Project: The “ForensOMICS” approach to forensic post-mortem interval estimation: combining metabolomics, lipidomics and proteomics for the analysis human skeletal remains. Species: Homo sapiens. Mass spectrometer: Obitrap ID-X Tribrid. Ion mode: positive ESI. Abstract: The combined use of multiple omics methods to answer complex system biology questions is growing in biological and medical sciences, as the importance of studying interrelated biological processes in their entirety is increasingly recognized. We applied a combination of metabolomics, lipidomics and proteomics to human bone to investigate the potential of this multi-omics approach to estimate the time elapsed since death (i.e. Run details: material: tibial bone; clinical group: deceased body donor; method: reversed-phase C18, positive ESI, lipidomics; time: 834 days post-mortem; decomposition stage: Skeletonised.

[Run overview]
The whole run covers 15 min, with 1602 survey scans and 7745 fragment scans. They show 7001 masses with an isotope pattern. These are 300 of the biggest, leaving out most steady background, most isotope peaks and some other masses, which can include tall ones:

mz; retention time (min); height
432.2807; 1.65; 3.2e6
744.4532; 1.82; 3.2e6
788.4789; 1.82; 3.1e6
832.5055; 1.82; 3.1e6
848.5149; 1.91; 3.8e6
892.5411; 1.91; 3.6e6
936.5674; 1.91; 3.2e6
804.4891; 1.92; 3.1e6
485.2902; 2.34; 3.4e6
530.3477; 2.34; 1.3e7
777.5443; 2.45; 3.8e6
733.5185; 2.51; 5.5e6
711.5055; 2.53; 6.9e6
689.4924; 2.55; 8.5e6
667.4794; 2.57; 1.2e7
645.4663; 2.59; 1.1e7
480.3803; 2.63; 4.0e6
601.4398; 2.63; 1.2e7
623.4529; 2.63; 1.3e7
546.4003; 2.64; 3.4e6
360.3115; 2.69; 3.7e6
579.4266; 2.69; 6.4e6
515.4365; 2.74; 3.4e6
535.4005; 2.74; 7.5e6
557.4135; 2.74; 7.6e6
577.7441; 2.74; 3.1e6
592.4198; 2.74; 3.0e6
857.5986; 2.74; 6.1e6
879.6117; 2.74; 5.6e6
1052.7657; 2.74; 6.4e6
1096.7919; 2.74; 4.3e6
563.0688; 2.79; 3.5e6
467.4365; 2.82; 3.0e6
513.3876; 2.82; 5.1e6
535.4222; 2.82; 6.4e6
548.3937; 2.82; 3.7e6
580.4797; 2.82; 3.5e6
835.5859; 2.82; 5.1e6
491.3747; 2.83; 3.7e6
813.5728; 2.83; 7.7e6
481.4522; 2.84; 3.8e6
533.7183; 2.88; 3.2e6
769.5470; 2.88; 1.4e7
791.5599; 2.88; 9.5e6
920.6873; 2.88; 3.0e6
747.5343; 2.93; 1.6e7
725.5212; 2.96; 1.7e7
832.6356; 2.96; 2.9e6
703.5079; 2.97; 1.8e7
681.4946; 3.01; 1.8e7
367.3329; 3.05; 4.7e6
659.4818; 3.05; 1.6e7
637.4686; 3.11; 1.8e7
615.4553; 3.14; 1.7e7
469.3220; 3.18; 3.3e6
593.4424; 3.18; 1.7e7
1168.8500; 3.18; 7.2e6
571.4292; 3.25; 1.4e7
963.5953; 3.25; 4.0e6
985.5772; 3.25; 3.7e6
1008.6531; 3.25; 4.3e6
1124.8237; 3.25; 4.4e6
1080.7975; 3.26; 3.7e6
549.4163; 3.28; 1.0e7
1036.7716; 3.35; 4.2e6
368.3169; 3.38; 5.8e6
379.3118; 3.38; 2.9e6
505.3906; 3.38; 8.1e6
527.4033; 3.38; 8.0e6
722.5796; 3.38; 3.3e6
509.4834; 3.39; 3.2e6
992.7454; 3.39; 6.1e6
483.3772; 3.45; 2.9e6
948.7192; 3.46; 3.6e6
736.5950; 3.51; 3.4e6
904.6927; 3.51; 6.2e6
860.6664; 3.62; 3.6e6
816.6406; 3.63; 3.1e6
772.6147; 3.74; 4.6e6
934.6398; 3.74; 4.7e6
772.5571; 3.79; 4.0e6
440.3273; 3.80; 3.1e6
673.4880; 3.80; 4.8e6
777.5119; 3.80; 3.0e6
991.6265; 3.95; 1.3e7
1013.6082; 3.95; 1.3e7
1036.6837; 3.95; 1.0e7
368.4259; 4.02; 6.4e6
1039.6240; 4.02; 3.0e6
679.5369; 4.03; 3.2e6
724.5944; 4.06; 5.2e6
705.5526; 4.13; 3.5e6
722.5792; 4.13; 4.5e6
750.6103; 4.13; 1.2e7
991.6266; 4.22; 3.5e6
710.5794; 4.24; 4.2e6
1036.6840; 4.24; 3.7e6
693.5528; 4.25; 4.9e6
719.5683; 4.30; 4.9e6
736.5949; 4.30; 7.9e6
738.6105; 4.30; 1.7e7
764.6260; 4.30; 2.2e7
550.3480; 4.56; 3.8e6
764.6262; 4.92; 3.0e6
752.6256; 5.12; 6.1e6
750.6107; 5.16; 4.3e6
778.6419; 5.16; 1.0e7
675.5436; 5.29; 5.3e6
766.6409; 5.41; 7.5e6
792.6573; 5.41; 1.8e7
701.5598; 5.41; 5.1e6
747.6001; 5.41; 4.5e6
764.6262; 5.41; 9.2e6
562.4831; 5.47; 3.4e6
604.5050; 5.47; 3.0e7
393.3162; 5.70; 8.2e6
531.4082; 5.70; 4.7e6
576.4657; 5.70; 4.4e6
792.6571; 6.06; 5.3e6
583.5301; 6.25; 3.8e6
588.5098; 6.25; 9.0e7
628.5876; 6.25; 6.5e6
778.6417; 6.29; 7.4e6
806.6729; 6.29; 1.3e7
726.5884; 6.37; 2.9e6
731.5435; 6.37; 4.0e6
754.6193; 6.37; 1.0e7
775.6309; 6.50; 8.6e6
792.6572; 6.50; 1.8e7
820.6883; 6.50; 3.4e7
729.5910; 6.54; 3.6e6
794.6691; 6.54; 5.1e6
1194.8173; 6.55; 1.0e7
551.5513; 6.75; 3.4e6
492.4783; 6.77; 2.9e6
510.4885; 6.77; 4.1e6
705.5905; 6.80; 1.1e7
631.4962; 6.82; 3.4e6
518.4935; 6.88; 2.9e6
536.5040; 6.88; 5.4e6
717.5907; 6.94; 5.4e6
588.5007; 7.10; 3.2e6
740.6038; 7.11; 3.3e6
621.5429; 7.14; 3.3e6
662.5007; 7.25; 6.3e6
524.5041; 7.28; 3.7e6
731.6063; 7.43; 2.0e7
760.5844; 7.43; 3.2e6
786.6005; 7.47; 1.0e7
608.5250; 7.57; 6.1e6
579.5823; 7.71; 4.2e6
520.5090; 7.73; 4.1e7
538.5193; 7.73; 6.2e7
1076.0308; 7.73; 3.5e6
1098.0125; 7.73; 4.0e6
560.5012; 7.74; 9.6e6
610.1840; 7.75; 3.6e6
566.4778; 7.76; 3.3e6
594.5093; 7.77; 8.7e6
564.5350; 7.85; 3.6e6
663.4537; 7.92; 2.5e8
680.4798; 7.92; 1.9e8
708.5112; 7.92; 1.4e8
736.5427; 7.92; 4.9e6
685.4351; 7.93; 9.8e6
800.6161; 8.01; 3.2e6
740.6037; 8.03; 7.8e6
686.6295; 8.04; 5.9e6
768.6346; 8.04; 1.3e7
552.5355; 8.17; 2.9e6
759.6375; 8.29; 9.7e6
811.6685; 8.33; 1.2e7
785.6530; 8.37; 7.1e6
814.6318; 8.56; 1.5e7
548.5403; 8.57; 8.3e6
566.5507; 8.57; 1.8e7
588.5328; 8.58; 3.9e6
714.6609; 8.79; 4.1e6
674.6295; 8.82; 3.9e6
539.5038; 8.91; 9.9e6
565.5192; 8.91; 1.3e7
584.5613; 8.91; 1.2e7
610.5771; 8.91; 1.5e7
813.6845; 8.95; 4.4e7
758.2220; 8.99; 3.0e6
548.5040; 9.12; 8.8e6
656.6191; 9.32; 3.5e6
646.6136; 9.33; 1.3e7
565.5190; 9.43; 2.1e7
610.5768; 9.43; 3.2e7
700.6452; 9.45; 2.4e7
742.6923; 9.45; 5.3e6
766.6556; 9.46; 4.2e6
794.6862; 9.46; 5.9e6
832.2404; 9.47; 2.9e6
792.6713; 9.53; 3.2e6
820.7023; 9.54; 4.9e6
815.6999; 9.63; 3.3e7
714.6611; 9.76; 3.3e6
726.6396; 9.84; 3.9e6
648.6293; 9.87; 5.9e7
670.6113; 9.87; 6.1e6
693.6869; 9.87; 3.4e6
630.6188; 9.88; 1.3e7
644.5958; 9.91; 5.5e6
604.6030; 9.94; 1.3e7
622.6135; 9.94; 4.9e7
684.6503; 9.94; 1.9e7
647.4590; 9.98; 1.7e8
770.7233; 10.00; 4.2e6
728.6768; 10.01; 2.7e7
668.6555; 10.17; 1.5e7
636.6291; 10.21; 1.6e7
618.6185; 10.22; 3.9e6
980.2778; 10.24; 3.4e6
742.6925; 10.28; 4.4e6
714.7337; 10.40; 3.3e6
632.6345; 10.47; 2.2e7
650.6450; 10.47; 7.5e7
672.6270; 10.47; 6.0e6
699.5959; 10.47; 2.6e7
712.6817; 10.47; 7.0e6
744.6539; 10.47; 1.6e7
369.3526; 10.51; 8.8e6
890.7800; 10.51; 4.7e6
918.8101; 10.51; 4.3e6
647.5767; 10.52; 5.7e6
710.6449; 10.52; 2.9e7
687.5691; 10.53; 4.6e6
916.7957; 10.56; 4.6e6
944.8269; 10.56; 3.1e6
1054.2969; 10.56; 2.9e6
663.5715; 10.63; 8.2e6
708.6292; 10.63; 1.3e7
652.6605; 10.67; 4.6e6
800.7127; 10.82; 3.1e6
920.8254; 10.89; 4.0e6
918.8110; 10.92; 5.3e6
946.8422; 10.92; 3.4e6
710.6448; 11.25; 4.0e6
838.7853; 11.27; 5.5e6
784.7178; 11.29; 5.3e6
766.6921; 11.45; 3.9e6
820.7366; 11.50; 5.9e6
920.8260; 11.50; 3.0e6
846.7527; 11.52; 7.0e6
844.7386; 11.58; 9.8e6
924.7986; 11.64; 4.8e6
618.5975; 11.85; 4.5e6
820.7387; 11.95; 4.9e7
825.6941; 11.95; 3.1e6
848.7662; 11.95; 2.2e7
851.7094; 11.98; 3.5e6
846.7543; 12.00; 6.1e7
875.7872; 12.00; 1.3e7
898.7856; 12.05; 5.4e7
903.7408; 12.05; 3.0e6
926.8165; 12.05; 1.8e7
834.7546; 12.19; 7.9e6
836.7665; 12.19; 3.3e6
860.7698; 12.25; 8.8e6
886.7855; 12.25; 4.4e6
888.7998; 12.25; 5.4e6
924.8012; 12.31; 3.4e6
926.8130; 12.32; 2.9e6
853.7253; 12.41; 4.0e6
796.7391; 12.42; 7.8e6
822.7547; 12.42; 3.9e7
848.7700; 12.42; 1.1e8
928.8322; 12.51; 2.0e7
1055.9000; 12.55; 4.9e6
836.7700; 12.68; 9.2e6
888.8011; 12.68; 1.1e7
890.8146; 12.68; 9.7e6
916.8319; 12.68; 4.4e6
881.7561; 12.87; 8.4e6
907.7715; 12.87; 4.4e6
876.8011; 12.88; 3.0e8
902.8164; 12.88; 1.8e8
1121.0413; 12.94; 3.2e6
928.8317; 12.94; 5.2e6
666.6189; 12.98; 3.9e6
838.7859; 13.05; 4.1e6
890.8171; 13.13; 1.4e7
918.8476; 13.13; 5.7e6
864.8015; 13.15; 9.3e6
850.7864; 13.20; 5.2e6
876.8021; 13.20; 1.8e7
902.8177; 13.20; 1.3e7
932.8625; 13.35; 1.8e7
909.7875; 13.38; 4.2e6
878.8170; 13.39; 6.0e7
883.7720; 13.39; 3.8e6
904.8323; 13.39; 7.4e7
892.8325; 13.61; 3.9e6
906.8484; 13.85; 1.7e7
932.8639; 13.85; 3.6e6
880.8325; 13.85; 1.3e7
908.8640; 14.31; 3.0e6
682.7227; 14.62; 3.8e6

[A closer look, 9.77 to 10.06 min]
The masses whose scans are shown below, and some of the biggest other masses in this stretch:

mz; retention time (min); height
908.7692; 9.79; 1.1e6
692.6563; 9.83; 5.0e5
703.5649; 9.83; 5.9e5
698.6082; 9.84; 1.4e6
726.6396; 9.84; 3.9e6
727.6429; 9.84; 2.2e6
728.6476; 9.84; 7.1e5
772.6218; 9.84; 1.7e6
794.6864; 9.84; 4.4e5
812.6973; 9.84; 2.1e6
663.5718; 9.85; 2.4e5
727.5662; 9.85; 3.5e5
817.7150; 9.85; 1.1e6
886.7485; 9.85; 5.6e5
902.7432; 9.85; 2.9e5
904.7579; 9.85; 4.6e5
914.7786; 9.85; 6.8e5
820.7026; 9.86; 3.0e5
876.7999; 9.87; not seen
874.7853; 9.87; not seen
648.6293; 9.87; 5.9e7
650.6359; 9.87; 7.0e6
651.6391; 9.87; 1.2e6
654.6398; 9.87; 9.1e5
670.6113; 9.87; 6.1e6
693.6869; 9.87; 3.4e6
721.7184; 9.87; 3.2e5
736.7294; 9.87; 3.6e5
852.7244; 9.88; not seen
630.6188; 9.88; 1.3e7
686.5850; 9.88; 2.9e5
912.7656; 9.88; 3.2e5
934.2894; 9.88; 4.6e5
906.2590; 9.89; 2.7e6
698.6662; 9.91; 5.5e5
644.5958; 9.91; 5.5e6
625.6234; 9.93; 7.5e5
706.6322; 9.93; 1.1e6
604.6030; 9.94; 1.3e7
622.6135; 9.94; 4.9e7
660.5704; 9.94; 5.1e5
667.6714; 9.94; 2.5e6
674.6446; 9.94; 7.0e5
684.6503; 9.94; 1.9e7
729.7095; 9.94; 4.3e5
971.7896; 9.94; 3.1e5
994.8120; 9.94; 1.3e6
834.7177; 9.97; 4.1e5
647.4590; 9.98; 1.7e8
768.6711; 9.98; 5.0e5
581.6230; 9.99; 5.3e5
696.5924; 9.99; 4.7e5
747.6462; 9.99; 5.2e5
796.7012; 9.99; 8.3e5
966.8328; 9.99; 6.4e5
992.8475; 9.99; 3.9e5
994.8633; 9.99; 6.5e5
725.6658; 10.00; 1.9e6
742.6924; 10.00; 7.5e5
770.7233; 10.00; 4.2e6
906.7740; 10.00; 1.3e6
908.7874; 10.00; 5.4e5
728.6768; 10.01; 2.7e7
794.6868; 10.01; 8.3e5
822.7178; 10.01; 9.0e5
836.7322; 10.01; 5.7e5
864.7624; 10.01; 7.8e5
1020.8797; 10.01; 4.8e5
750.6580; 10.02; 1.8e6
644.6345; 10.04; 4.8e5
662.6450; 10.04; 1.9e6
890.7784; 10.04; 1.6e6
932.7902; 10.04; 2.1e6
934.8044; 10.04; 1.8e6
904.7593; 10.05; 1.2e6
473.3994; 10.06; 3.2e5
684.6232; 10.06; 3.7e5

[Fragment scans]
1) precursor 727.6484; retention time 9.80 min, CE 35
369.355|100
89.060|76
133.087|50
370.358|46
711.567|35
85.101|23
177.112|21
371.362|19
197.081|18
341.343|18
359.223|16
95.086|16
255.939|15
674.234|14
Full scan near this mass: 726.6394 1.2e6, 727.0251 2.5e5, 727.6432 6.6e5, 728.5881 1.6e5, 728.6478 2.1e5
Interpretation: Small ions: 95.086 C7H11+, 89.060 C4H9O2+, 85.101 C6H13+. Commonly read as 89.060 (polyethylene glycol unit), though other structures fit. Formula: undetermined. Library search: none.

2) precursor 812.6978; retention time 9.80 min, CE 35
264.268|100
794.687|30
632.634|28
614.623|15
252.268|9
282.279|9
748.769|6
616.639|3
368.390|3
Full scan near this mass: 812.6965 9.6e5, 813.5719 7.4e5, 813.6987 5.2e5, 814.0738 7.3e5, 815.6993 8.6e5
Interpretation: Fragments are those of a hexosylceramide. Mass fits HexCer 18:1;O2/24:0, C48H93NO8, as [M+H]+. Double-bond positions are not determined.
Peak assignments:
794.687: C48H92NO7+ (loss of H2O)
632.634: C42H82NO2+
614.623: C42H80NO+
282.279: C18H36NO+
264.268: C18H34N+
252.268: C17H34N+

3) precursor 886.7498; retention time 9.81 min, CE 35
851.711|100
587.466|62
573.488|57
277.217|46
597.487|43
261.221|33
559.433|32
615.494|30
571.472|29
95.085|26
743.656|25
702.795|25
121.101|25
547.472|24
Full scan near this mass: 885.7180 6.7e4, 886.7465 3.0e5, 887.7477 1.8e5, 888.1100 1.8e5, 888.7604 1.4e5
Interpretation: Ion formula probably C55H100NO7+.
Peak assignments:
851.711: C55H95O6+ (loss of H2O + NH3)
743.656: C48H87O5+
597.487: C39H65O4+
587.466: C37H63O5+
573.488: C37H65O4+
571.472: C37H63O4+
559.433: C35H59O5+
547.472: C35H63O4+
277.217: C18H29O2+
261.221: C18H29O+
121.101: C9H13+
95.085: C7H11+

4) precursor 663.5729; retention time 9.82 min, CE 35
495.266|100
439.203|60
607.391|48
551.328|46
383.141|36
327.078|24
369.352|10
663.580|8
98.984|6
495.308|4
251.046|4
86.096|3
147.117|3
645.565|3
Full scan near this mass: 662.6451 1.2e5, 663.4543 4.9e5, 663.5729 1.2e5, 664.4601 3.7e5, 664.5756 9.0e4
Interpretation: Composition C45H75O3+; not identified further. This scan alone may not settle the call. Some main peaks are unassigned, so the spectrum may be mixed. The spectrum may be mixed.

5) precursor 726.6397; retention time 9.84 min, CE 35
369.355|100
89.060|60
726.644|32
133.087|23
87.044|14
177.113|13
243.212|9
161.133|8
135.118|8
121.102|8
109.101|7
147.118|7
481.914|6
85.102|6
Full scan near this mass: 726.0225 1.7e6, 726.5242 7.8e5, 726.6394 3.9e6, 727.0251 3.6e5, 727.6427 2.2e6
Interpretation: Small ions: 109.101 C8H13+, 89.060 C4H9O2+, 87.044 C4H7O2+, 85.102 C6H13+. Commonly read as 89.060 (polyethylene glycol unit), though other structures fit. Formula: undetermined. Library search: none.

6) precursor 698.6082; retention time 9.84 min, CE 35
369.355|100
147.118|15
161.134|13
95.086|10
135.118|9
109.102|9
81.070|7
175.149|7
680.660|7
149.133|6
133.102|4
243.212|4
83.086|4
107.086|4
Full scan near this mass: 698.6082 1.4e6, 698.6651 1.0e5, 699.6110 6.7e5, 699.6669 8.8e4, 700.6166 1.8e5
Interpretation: Ion formula probably C43H81NNaO4+. This ion alone may not settle the call.

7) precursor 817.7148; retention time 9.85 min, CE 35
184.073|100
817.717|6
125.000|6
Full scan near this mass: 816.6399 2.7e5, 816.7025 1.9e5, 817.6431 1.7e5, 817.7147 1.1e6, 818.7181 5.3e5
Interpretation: C47H98N2O6P+; most likely C47H97N2O6P as [M+H]+. No structure assigned. Class: Sphingolipids.
Peak assignments:
817.717: C47H98N2O6P+ precursor
184.073: C5H15NO4P+
125.000: C2H6O4P+

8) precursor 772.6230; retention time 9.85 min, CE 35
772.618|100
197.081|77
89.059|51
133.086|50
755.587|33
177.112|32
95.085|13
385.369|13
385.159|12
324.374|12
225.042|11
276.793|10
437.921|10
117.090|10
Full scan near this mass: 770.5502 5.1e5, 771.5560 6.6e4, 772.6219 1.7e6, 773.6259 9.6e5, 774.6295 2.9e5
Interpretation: Small ions: 95.085 C7H11+, 89.059 C4H9O2+. Commonly read as 89.059 (polyethylene glycol unit), though other structures fit. Formula: undetermined. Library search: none.

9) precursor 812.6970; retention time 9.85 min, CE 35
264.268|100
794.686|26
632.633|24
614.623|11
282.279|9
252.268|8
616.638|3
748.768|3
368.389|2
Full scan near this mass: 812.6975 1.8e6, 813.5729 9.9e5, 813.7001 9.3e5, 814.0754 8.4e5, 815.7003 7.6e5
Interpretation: [M+H]+ of HexCer 18:1;O2/24:0, C48H93NO8 (rule-based lipid annotation).
Peak assignments:
794.686: C48H92NO7+ (loss of H2O)
632.633: C42H82NO2+
614.623: C42H80NO+
282.279: C18H36NO+
264.268: C18H34N+
252.268: C17H34N+

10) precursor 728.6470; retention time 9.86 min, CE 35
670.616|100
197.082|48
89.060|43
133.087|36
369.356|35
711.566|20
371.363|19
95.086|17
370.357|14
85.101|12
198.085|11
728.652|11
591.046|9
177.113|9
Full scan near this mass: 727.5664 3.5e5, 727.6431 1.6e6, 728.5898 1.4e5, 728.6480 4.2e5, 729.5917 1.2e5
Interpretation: Small ions: 95.086 C7H11+, 89.060 C4H9O2+, 85.101 C6H13+. Commonly read as 89.060 (polyethylene glycol unit), though other structures fit. Formula: undetermined. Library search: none.

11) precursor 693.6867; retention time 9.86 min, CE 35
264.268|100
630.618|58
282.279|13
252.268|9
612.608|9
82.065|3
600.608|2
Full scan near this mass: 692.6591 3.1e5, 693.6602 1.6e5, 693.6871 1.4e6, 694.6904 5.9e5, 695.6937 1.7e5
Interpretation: Tentatively the lipid Cer 44:2;O2 (C44H85NO3, [M+NH4]+).
Peak assignments:
630.618: C42H80NO2+
612.608: C42H78NO+
282.279: C18H36NO+
264.268: C18H34N+
252.268: C17H34N+

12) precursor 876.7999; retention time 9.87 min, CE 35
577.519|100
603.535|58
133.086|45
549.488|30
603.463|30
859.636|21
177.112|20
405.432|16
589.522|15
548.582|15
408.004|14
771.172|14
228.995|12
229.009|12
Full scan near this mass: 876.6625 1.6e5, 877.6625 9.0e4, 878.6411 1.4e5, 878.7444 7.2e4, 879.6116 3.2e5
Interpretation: triacylglycerol; TG 52:2; C55H102O6; [M+NH4]+.
Peak assignments:
603.535: C39H71O4+
577.519: C37H69O4+
549.488: C35H65O4+

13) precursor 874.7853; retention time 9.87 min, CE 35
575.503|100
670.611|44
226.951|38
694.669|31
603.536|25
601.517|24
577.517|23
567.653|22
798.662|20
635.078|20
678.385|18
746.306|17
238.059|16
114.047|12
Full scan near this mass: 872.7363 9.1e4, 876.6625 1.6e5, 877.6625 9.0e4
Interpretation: Composition C55H104NO6+; not identified further. Class: Glycerolipids.
Peak assignments:
694.669: C44H88NO4+
670.611: C44H80NO3+
601.517: C39H69O4+
577.517: C37H69O4+
575.503: C37H67O4+
114.047: C9H6+•

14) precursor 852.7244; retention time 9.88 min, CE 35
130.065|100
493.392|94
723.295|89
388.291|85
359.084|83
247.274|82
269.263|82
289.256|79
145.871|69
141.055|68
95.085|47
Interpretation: Ion formula probably C51H98NO8+. This scan alone may not settle the call.

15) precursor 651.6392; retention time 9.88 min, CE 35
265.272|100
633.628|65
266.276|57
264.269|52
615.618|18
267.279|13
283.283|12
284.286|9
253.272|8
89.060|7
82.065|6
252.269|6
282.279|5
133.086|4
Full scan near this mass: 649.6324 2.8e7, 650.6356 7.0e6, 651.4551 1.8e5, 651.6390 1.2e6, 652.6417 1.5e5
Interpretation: C41H83N2O3+; most likely C41H82N2O3 as [M+H]+. No structure assigned. Some main peaks are unassigned, so the spectrum may be mixed.

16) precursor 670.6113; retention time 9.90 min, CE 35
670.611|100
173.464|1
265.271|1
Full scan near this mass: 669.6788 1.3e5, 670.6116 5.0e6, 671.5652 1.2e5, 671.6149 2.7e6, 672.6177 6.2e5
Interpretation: Composition C42H81NNaO3+; not identified further. This ion alone may not settle the call.

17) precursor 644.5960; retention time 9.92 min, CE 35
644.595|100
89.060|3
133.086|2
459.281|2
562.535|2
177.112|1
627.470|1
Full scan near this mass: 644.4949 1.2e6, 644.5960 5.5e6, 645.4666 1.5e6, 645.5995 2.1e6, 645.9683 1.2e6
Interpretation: Tentatively the lipid Cer 40:1;O2 (C40H79NO3, [M+Na]+). This ion alone may not settle the call.

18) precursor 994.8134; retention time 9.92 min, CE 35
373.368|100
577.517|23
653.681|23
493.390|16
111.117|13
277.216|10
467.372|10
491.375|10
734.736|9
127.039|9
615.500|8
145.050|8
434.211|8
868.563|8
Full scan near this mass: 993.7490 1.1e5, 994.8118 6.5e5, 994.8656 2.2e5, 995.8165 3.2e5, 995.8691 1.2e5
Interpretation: Ion formula probably C55H112NO13+.
Peak assignments:
734.736: C48H96NO3+
653.681: C43H89O3+
493.390: C33H51NO2+•
467.372: C28H51O5+
373.368: C23H49O3+
277.216: C18H29O2+
145.050: C6H9O4+
127.039: C6H7O3+
111.117: C8H15+
Structure candidates for C55H108O13 [M+NH4]+, most likely first:
CC(C)CCCC(C)CCCC(C)CCCC(C)CCOCC(COC1OC(COC2OC(CO)C(O)C(O)C2O)C(O)C(O)C1O)OCCC(C)CCCC(C)CCCC(C)CCCC(C)C 32%
CC(C)CCCC(C)CCCC(C)CCCC(C)CCOCC(COC1OC(CO)C(OC2OC(CO)C(O)C(O)C2O)C(O)C1O)OCCC(C)CCCC(C)CCCC(C)CCCC(C)C 7%
none of these 61%

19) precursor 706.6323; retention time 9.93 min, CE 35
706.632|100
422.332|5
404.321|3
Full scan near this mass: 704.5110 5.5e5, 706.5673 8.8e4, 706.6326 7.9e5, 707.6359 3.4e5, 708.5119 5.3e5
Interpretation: Ion formula probably C42H85NNaO5+. This ion alone may not settle the call.

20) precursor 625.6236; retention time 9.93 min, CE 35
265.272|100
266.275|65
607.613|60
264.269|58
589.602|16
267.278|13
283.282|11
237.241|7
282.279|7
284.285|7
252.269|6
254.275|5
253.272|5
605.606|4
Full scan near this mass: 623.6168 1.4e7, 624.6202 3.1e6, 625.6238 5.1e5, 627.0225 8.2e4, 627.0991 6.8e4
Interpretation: Ion formula probably C39H81N2O3+. Some main peaks are unassigned, so the spectrum may be mixed.

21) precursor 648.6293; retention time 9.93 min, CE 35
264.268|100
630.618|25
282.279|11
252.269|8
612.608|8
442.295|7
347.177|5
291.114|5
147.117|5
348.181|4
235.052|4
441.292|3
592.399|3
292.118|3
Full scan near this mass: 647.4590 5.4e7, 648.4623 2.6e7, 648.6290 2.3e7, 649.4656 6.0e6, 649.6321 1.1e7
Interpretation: Elutes with scan 16, and together they fit one molecule, C42H81NO3, as [M+Na]+ there and [M+H]+ here. That would make the ion C42H82NO3+.
Peak assignments:
630.618: C42H80NO2+ (loss of H2O)
612.608: C42H78NO+ (loss of 2 H2O)
282.279: C18H36NO+
264.268: C18H34N+
252.269: C17H34N+
147.117: C11H15+

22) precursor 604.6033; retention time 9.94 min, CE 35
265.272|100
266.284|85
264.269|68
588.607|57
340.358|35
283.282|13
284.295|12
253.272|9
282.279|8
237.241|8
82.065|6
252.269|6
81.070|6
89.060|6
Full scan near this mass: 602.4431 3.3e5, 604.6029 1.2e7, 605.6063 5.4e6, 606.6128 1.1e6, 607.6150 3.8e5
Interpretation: Composition C40H78NO2+; not identified further.
Peak assignments:
340.358: C22H46NO+
284.295: C18H38NO+
282.279: C18H36NO+
266.284: C18H36N+
264.269: C18H34N+
252.269: C17H34N+
82.065: C5H8N+
81.070: C6H9+

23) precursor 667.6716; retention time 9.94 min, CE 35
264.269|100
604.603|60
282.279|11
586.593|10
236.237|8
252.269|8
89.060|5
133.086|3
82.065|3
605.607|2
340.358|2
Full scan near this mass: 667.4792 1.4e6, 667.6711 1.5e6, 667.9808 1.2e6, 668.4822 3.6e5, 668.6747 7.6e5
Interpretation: Tentatively the lipid Cer 42:1;O2 (C42H83NO3, [M+NH4]+). The spectrum may be mixed.
Peak assignments:
604.603: C40H78NO2+
586.593: C40H76NO+
282.279: C18H36NO+
264.269: C18H34N+
252.269: C17H34N+
236.237: C16H30N+

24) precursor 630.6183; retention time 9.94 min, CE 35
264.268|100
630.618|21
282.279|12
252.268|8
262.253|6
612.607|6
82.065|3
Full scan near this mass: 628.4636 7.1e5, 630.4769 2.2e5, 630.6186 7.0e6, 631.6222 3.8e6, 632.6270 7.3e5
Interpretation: Composition C42H80NO2+; not identified further. Class: Sphingolipids.
Peak assignments:
630.618: C42H80NO2+ precursor
612.607: C42H78NO+ (loss of H2O)
282.279: C18H36NO+
264.268: C18H34N+
262.253: C18H32N+
252.268: C17H34N+

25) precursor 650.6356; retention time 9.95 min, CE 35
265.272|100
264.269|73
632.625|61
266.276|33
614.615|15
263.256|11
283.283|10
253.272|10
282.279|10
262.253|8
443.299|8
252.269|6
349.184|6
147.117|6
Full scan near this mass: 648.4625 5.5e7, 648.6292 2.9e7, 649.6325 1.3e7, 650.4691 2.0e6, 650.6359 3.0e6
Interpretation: Precursor loses H2O to 632.625, 2 H2O to 614.615. Small ions: 147.117 C11H15+. Formula: undetermined. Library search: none.

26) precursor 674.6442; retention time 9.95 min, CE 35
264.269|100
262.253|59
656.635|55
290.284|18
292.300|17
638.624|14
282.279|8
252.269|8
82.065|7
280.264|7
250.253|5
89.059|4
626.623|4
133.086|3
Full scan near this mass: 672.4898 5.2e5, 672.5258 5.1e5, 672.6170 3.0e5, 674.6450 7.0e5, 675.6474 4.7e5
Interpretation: Level 3: Cer 44:3;O2 | C44H83NO3 | [M+H]+. Sum composition; the individual chains are not resolved.
Peak assignments:
656.635: C44H82NO2+ (loss of H2O)
638.624: C44H80NO+ (loss of 2 H2O)
292.300: C20H38N+
290.284: C20H36N+
282.279: C18H36NO+
280.264: C18H34NO+
264.269: C18H34N+
262.253: C18H32N+
252.269: C17H34N+
250.253: C17H32N+
82.065: C5H8N+

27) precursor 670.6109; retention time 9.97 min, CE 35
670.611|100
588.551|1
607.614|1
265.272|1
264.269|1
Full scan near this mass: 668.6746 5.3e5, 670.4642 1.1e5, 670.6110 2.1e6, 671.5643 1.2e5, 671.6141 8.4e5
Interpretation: Ion formula probably C42H81NNaO3+. This ion alone may not settle the call.

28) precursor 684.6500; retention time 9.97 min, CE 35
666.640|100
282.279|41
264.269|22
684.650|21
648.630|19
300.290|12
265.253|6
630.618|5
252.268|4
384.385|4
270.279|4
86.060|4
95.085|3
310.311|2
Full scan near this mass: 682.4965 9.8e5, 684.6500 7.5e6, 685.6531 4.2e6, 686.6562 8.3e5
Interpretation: Composition C42H86NO5+; not identified further.
Peak assignments:
684.650: C42H86NO5+ precursor
666.640: C42H84NO4+ (loss of H2O)
648.630: C42H82NO3+ (loss of 2 H2O)
630.618: C42H80NO2+ (loss of 3 H2O)
384.385: C24H50NO2+
300.290: C18H38NO2+
282.279: C18H36NO+
265.253: C18H33O+
264.269: C18H34N+
252.268: C17H34N+

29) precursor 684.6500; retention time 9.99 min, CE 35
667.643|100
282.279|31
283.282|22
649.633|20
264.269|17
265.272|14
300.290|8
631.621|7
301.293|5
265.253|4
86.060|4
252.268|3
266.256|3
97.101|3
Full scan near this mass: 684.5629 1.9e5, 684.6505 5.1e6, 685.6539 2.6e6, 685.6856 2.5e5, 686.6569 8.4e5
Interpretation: Composition C42H86NO5+; not identified further.

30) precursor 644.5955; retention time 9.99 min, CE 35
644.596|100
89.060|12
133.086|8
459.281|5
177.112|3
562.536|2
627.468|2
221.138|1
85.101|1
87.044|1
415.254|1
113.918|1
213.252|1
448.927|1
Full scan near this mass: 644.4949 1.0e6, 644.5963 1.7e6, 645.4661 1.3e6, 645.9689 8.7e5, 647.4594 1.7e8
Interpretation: Tentatively the lipid Cer 40:1;O2 (C40H79NO3, [M+Na]+). This ion alone may not settle the call.
Peak assignments:
644.596: C40H79NNaO3+ precursor
87.044: C4H7O2+
85.101: C6H13+

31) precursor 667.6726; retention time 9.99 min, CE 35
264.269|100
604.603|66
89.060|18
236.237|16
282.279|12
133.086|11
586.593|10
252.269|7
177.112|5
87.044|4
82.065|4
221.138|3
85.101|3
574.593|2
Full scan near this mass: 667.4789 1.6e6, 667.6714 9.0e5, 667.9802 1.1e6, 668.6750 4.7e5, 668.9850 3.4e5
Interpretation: Tentatively the lipid Cer 42:1;O2 (C42H83NO3, [M+NH4]+). The spectrum may be mixed.
Peak assignments:
604.603: C40H78NO2+
586.593: C40H76NO+
282.279: C18H36NO+
264.269: C18H34N+
252.269: C17H34N+
236.237: C16H30N+

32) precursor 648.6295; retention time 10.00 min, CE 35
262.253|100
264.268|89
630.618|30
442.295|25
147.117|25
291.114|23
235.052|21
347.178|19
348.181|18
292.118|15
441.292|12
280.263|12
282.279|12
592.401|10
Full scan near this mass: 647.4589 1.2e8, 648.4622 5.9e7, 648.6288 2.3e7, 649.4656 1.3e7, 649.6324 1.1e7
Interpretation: Comes out with scan 16, and together they fit one molecule, C42H81NO3, as [M+Na]+ there and [M+H]+ here. Tentatively the lipid Cer 42:2;O2 (C42H81NO3, [M+H]+). The spectrum may be mixed.
Peak assignments:
630.618: C42H80NO2+ (loss of H2O)
282.279: C18H36NO+
280.263: C18H34NO+
264.268: C18H34N+
262.253: C18H32N+
147.117: C11H15+

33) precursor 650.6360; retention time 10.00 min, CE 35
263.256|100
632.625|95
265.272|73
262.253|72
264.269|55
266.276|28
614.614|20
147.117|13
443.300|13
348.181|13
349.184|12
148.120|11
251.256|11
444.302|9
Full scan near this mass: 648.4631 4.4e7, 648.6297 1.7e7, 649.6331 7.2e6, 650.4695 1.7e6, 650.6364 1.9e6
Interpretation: Ion formula probably C42H82NO3+. The selected precursor is its M+2 isotope peak.

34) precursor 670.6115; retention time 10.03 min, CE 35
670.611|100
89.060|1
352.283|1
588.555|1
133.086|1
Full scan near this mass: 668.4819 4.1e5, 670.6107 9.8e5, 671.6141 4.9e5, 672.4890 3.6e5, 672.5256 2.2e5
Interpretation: Comes out with scan 32, and the two masses fit one molecule, C42H81NO3, as [M+H]+ there and [M+Na]+ here. Tentatively the lipid Cer 42:2;O2 (C42H81NO3, [M+Na]+). This ion alone may not settle the call.

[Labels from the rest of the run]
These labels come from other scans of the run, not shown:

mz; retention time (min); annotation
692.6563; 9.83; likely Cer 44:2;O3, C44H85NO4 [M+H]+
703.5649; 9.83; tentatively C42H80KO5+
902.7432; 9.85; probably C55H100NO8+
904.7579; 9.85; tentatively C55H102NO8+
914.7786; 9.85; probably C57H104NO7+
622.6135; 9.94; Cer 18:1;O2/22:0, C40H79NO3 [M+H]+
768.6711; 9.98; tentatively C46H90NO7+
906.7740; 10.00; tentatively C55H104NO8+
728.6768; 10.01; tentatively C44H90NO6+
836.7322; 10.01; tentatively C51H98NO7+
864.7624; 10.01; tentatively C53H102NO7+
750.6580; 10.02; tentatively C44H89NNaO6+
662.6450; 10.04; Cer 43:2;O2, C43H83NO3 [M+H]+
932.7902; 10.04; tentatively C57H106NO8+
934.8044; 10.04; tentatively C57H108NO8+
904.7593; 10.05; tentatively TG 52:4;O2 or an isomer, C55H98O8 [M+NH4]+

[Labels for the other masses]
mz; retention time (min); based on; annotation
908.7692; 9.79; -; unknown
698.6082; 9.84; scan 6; tentatively C43H81NNaO4+
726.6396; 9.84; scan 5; unknown
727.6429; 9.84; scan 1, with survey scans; probably an isotope peak of 726.6396
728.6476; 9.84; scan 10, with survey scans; probably an isotope peak of 726.6396
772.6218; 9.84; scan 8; unknown
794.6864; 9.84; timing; probably [M+H-H2O]+ of the molecule that gives 812.6973 (HexCer 18:1;O2/24:0)
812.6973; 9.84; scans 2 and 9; HexCer 18:1;O2/24:0, C48H93NO8 [M+H]+
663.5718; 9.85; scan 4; probably C45H75O3+ (the spectrum may be mixed)
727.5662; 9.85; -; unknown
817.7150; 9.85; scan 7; probably C47H97N2O6P [M+H]+
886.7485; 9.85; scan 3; tentatively C55H100NO7+
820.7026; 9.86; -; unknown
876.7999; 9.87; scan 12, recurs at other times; TG 52:2, C55H102O6 [M+NH4]+ (not in the survey scan, so doubtful) (perhaps background, or a peak's tail)
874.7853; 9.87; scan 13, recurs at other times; C55H104NO6+ (not in the survey scan, so doubtful) (perhaps background, or a peak's tail)
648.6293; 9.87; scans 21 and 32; tentatively Cer 42:2;O2, C42H81NO3 [M+H]+ (the spectrum may be mixed)
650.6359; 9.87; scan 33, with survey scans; probably an isotope peak of 648.6293
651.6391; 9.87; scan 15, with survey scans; probably an isotope peak of 648.6293, and not the ion that its scan alone suggests
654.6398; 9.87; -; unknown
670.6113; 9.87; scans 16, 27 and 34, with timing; probably [M+Na]+ of the molecule that gives 648.6293 (tentatively Cer 42:2;O2)
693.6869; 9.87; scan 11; tentatively Cer 44:2;O2, C44H85NO3 [M+NH4]+
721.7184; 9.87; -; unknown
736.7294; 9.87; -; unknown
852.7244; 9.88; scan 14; tentatively C51H98NO8+ (not in the survey scan, so doubtful)
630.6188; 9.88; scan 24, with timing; probably [M+H-H2O]+ of the molecule that gives 648.6293 (tentatively Cer 42:2;O2)
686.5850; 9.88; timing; probably [M+K]+ of the molecule that gives 648.6293 (tentatively Cer 42:2;O2)
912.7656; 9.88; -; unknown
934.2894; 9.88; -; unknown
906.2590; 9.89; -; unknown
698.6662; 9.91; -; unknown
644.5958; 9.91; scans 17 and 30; tentatively Cer 40:1;O2, C40H79NO3 [M+Na]+
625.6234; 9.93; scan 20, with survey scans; probably an isotope peak of 622.6135, and not the ion that its scan alone suggests
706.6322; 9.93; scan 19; tentatively C42H85NNaO5+
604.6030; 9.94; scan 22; C40H78NO2+
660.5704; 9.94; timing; probably [M+K]+ of the molecule that gives 622.6135 (Cer 18:1;O2/22:0)
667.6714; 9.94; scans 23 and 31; tentatively Cer 42:1;O2, C42H83NO3 [M+NH4]+ (the spectrum may be mixed)
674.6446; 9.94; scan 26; Cer 44:3;O2, C44H83NO3 [M+H]+
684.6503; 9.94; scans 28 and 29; C42H86NO5+
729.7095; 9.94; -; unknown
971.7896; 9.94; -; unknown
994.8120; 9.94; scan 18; tentatively C55H112NO13+
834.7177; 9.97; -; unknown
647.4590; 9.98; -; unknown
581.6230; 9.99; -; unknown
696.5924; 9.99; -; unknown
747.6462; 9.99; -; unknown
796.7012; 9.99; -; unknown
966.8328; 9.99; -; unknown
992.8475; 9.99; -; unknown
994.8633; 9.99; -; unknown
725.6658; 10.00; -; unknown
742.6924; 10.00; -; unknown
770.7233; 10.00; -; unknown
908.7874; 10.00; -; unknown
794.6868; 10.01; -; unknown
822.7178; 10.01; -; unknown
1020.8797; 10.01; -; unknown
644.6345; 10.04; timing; probably [M+H-H2O]+ of the molecule that gives 662.6450 (Cer 43:2;O2)
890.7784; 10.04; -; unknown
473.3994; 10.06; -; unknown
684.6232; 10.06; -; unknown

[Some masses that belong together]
- At 9.84 min, 2 masses probably come from one molecule, HexCer 18:1;O2/24:0 (C48H93NO8): 812.6973 [M+H]+ and 794.6864 [M+H-H2O]+.
- At 9.87 min, 4 masses probably come from one molecule, tentatively Cer 42:2;O2 (C42H81NO3): 648.6293 [M+H]+, 670.6113 [M+Na]+, 686.5850 [M+K]+ and 630.6188 [M+H-H2O]+.
- At 9.94 min, 2 masses probably come from one molecule, Cer 18:1;O2/22:0 (C40H79NO3): 622.6135 [M+H]+ and 660.5704 [M+K]+.
- At 10.04 min, 2 masses probably come from one molecule, Cer 43:2;O2 (C43H83NO3): 662.6450 [M+H]+ and 644.6345 [M+H-H2O]+.